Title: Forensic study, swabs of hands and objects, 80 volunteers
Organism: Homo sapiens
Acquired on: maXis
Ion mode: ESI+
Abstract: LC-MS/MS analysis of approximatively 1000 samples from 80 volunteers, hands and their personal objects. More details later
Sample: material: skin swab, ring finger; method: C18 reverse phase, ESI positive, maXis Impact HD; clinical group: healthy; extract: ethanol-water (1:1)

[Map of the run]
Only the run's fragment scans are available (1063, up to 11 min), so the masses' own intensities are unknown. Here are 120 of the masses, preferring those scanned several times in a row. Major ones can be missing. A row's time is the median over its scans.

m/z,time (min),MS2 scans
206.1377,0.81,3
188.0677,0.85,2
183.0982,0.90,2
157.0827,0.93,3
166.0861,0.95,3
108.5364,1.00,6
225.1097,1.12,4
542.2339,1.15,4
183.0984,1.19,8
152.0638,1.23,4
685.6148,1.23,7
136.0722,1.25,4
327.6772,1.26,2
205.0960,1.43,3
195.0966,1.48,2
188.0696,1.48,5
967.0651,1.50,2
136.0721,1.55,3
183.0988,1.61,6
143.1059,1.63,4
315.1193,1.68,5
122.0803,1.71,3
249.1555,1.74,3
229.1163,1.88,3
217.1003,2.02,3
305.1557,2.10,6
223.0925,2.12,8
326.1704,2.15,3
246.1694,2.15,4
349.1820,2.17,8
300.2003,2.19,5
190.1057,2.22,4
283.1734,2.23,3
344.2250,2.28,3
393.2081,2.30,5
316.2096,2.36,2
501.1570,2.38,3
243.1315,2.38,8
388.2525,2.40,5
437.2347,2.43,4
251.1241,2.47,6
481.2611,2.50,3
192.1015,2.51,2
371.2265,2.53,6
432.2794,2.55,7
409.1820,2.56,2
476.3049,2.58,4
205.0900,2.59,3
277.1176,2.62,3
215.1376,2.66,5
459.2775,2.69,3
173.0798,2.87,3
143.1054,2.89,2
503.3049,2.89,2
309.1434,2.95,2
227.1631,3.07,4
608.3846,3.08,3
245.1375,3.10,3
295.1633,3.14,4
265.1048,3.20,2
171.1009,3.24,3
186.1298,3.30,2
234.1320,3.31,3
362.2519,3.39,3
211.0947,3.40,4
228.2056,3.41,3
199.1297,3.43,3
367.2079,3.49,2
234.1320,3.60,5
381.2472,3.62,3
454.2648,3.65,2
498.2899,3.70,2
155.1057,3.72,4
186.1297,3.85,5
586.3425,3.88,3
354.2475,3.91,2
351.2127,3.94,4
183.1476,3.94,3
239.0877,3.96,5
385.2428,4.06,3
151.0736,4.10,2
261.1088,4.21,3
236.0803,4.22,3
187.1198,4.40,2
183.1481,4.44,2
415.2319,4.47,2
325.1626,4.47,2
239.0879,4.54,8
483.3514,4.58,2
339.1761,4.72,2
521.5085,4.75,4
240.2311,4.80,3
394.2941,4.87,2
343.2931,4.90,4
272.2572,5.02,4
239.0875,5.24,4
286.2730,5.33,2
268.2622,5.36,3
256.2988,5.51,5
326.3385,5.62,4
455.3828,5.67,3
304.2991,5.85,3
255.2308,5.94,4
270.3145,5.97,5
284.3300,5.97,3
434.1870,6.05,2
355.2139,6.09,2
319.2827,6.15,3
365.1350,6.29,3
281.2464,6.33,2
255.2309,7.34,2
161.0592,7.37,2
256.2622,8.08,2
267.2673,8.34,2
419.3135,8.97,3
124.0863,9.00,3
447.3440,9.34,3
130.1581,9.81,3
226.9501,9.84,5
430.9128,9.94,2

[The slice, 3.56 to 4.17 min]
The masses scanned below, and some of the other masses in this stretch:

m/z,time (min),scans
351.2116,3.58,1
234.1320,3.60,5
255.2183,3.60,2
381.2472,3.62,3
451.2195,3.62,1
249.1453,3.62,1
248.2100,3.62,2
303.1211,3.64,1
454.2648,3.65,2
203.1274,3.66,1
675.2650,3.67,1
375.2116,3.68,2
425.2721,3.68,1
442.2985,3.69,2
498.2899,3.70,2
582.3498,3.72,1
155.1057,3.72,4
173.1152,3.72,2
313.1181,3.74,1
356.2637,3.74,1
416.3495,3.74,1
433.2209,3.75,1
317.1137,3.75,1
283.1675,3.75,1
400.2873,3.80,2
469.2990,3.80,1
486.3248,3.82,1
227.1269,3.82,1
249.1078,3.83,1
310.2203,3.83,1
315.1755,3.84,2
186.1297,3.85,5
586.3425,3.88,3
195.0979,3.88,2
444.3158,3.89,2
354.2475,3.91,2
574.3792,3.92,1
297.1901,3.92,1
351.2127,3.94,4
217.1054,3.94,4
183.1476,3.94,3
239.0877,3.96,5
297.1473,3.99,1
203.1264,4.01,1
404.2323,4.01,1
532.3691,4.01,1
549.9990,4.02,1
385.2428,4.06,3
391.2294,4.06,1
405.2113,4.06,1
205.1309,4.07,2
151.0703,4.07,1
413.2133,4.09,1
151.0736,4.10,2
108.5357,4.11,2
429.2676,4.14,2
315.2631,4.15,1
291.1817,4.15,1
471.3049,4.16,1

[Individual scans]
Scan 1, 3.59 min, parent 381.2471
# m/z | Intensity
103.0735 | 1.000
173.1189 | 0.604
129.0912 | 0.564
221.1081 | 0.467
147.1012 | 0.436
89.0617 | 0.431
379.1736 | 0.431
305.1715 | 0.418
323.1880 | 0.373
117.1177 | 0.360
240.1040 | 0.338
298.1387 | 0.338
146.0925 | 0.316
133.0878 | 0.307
Ion formula probably C18H37O8+. Much of the strong signal is not assigned to this ion.

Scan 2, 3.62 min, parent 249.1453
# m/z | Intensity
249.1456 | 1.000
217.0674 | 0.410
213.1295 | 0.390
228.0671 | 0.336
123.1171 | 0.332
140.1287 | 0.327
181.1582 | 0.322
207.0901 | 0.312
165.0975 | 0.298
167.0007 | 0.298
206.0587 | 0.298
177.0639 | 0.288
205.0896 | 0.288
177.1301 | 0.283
Ion formula probably C13H22NaO3+. A better scan would help confirm this. Much of the strong signal is not assigned to this ion.

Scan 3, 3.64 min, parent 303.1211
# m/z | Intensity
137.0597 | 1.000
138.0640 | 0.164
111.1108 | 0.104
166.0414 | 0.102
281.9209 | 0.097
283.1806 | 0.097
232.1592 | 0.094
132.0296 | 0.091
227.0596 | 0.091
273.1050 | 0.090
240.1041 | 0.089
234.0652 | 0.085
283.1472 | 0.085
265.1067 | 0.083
Ion formula C17H19O5+; adduct and structure open.
Peak assignments: 265.1067 = C14H17O5+ (C3H2 lost) | 137.0597 = C8H9O2+

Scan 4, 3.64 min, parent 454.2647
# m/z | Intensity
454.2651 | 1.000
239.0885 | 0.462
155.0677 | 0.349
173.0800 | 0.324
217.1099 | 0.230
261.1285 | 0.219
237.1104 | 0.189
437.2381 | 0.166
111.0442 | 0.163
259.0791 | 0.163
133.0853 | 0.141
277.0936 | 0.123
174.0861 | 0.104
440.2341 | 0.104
Mass differences fit NH3 to 437.2381. Fragments with one fitting formula: 111.0442 C6H7O2+. No formula scored well. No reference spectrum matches.

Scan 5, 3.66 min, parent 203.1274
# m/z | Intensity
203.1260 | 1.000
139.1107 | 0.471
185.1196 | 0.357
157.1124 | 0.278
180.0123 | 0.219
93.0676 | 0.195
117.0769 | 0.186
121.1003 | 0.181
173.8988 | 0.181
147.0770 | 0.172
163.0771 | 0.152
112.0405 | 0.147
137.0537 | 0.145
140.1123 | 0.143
Ion formula probably C10H19O4+. Much of the strong signal is not assigned to this ion.

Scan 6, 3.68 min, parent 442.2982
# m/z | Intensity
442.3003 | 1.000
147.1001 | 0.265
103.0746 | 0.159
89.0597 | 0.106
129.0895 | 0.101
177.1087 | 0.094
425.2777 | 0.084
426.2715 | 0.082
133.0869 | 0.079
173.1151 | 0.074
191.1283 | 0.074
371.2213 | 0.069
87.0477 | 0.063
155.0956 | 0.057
Ion formula probably C20H44NO9+. This spectrum alone may not be enough to confirm it.

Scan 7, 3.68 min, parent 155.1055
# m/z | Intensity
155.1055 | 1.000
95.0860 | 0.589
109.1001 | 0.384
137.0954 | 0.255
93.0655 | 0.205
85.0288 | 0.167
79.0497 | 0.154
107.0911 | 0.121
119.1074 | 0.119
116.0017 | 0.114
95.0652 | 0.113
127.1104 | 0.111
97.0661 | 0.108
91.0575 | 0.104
Ion formula C9H15O2+; adduct and structure open.

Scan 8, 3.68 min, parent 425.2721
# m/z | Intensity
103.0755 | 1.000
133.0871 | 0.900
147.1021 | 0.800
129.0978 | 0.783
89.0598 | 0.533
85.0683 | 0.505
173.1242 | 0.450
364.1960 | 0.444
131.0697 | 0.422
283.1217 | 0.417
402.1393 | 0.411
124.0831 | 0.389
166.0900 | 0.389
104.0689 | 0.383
Ion formula probably C20H41O9+. Much of the strong signal is not assigned to this ion.

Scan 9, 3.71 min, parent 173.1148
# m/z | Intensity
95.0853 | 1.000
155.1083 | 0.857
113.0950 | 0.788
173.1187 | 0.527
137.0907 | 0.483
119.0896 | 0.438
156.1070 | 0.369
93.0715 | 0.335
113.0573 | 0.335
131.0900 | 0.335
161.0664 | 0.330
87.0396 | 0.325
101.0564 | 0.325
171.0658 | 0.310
Mass differences fit C2H4O2 to 113.0950. No formula scored well. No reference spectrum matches.

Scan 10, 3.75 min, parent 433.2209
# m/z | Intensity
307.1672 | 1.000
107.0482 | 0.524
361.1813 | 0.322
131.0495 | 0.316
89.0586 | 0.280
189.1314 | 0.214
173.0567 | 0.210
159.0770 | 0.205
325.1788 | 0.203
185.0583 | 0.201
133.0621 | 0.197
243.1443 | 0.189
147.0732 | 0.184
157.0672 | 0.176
Ion formula C24H33O7+; adduct and structure open. A better scan would help confirm this.

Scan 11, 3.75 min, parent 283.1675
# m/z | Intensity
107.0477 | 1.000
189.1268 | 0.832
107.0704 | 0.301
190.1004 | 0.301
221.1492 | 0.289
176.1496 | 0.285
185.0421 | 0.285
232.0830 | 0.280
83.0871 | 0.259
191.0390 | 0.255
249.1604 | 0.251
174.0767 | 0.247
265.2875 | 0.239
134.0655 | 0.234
Fragments with one fitting formula: 107.0704 C4H11O3+. No formula scored well. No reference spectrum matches.

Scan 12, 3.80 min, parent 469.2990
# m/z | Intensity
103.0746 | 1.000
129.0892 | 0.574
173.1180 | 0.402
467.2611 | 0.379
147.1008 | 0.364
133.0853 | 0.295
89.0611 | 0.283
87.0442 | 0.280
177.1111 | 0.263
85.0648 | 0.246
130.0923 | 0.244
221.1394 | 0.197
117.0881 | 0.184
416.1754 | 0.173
Ion formula probably C22H45O10+. A better scan would help confirm this.

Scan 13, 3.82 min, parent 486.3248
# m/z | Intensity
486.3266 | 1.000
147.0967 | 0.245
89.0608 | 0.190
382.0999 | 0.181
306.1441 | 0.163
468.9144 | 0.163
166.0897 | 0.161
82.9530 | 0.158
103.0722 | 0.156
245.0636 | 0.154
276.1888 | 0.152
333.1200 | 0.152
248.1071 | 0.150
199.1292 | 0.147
Ion formula probably C22H48NO10+. This ion alone may not settle the call. Much of the strong signal is not assigned to this ion.

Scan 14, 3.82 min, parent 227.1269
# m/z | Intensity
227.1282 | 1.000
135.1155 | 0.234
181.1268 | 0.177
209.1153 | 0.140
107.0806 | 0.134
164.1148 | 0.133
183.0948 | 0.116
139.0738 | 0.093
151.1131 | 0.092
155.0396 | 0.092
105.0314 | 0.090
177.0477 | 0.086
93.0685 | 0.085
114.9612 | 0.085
Ion formula C12H19O4+; adduct and structure open.

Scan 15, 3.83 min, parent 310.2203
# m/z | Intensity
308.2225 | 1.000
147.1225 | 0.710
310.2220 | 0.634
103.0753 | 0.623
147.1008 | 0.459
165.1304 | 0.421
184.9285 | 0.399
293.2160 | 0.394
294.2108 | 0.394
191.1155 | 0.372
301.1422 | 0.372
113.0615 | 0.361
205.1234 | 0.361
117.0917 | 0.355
Ion formula probably C14H32NO6+. This spectrum alone may not be enough to confirm it. Much of the strong signal is not assigned to this ion.

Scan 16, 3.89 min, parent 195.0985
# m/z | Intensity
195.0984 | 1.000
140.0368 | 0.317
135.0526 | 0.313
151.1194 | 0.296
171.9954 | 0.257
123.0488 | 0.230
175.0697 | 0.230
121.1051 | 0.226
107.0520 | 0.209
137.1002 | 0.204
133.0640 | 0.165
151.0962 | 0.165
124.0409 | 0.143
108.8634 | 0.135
Ion formula C9H16NaO3+; adduct and structure open. This ion alone may not settle the call.

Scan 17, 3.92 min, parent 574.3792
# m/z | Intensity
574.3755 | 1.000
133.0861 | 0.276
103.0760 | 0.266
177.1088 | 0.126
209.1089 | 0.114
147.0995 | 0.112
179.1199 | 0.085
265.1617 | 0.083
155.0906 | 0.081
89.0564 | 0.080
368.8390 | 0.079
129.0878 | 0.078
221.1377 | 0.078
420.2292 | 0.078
Fragments with one fitting formula: 133.0861 C6H13O3+, 103.0760 C5H11O2+. Possible markers: 133.0861 (polyethylene glycol unit). No formula scored well. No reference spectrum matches.

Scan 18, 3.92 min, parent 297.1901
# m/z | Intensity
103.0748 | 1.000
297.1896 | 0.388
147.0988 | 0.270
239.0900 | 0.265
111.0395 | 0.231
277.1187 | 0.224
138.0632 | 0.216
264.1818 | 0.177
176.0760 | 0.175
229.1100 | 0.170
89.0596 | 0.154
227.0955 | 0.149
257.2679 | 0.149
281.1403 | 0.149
Ion formula probably C13H29O7+. Much of the strong signal is not assigned to this ion.

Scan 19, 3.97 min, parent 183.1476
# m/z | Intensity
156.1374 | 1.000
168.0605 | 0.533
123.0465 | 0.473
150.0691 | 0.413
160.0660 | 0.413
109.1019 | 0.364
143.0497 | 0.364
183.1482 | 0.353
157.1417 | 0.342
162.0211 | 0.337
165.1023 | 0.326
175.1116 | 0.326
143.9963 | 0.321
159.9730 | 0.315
Ion formula probably C10H19N2O+. A better scan would help confirm this. Much of the strong signal is not assigned to this ion.

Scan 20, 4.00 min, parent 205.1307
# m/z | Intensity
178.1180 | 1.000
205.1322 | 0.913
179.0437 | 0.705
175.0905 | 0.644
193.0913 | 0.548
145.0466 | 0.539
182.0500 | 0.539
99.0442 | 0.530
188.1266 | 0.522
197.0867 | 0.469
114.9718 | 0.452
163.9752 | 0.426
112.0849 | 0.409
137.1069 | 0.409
Fragments with one fitting formula: 137.1069 C8H13N2+. No formula scored well. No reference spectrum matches.

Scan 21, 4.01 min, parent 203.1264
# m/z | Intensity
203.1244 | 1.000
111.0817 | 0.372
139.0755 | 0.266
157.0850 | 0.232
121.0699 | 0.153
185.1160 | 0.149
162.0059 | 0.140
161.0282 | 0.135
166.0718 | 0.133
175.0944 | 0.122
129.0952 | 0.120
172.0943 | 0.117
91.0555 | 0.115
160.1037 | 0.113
Mass differences fit H2O to 185.1160, C2H4 to 175.0944, C2H6O to 157.0850. No formula scored well. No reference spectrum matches.

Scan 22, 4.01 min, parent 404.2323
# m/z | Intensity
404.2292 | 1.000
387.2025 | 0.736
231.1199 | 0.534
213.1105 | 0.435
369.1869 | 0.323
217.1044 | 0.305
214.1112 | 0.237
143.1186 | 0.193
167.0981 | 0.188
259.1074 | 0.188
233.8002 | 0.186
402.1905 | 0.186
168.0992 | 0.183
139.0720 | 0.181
No formula scored well. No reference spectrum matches.

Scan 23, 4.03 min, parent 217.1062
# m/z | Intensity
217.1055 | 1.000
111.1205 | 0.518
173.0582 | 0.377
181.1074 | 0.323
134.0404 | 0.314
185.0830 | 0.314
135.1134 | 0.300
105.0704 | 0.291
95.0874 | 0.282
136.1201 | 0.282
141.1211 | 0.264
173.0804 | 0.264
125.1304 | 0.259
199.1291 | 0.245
Ion formula probably C10H17O5+. This spectrum alone may not be enough to confirm it. Much of the strong signal is not assigned to this ion.

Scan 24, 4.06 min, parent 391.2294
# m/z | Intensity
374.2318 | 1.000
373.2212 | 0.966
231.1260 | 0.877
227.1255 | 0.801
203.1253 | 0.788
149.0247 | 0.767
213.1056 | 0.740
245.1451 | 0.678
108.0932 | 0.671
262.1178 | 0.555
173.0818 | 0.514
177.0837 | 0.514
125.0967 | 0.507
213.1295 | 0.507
Ion formula probably C20H33F2O5+. A better scan would help confirm this.

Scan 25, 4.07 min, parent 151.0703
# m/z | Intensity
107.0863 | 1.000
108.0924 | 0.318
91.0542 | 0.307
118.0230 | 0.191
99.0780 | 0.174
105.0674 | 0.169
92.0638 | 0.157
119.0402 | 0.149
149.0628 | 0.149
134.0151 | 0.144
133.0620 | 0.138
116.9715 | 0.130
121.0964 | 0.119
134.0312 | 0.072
No formula scored well. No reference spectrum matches.

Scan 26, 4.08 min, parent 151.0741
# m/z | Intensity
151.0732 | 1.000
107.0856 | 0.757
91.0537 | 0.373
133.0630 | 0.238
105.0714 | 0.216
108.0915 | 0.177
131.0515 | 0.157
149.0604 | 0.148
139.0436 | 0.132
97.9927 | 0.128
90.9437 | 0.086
Mass differences fit H2O to 133.0630, C2H4O2 to 91.0537. Fragments with one fitting formula: 107.0856 C8H11+, 91.0537 C7H7+. Possible markers: 91.0537 (benzyl or tropylium). No formula scored well. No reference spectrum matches.

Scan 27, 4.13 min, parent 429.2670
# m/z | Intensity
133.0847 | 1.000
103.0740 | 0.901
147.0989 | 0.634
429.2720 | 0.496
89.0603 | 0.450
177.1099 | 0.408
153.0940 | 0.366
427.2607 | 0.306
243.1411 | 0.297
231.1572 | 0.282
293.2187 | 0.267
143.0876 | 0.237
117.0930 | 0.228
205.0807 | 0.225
Ion formula C19H41O10+; adduct and structure open. Much of the strong signal is not assigned to this ion.

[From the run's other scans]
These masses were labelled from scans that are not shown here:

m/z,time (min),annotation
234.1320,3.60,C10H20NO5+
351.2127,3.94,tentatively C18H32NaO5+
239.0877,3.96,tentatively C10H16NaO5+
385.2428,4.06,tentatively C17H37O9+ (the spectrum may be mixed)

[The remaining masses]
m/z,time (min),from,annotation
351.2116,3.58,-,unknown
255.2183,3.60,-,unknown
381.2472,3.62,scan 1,tentatively C18H37O8+ (the spectrum may be mixed)
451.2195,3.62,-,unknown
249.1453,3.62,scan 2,tentatively C13H22NaO3+ (the spectrum may be mixed)
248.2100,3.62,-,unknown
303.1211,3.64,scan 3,C17H19O5+
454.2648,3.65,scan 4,unknown
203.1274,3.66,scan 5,tentatively C10H19O4+ (the spectrum may be mixed)
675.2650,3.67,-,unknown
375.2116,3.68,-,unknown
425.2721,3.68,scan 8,tentatively C20H41O9+ (the spectrum may be mixed)
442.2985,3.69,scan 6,tentatively C20H44NO9+
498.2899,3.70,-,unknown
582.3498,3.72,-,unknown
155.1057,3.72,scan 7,probably C9H15O2+
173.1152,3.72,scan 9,unknown
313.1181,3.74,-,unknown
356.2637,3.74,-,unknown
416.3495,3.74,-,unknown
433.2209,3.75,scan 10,probably C24H33O7+
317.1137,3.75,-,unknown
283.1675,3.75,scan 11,unknown
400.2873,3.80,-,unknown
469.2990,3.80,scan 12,tentatively C22H45O10+
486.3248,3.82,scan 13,tentatively C22H48NO10+ (the spectrum may be mixed)
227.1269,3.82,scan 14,probably C12H19O4+
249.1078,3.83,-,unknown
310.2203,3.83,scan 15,tentatively C14H32NO6+ (the spectrum may be mixed)
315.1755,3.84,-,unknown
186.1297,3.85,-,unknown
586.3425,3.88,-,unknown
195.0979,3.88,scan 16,probably C9H16NaO3+
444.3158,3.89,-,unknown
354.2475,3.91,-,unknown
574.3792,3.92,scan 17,unknown
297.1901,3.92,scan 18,tentatively C13H29O7+ (the spectrum may be mixed)
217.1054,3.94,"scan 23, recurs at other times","tentatively C10H17O5+ (the spectrum may be mixed) (perhaps background, or a peak's tail)"
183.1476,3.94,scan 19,tentatively C10H19N2O+ (the spectrum may be mixed)
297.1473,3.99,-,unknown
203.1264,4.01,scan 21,unknown
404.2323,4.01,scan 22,unknown
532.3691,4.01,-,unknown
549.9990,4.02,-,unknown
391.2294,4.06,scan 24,tentatively C20H33F2O5+
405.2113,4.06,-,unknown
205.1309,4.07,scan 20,unknown
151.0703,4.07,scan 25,unknown
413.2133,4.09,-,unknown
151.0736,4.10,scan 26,unknown
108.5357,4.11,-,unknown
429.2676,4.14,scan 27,probably C19H41O10+ (the spectrum may be mixed)
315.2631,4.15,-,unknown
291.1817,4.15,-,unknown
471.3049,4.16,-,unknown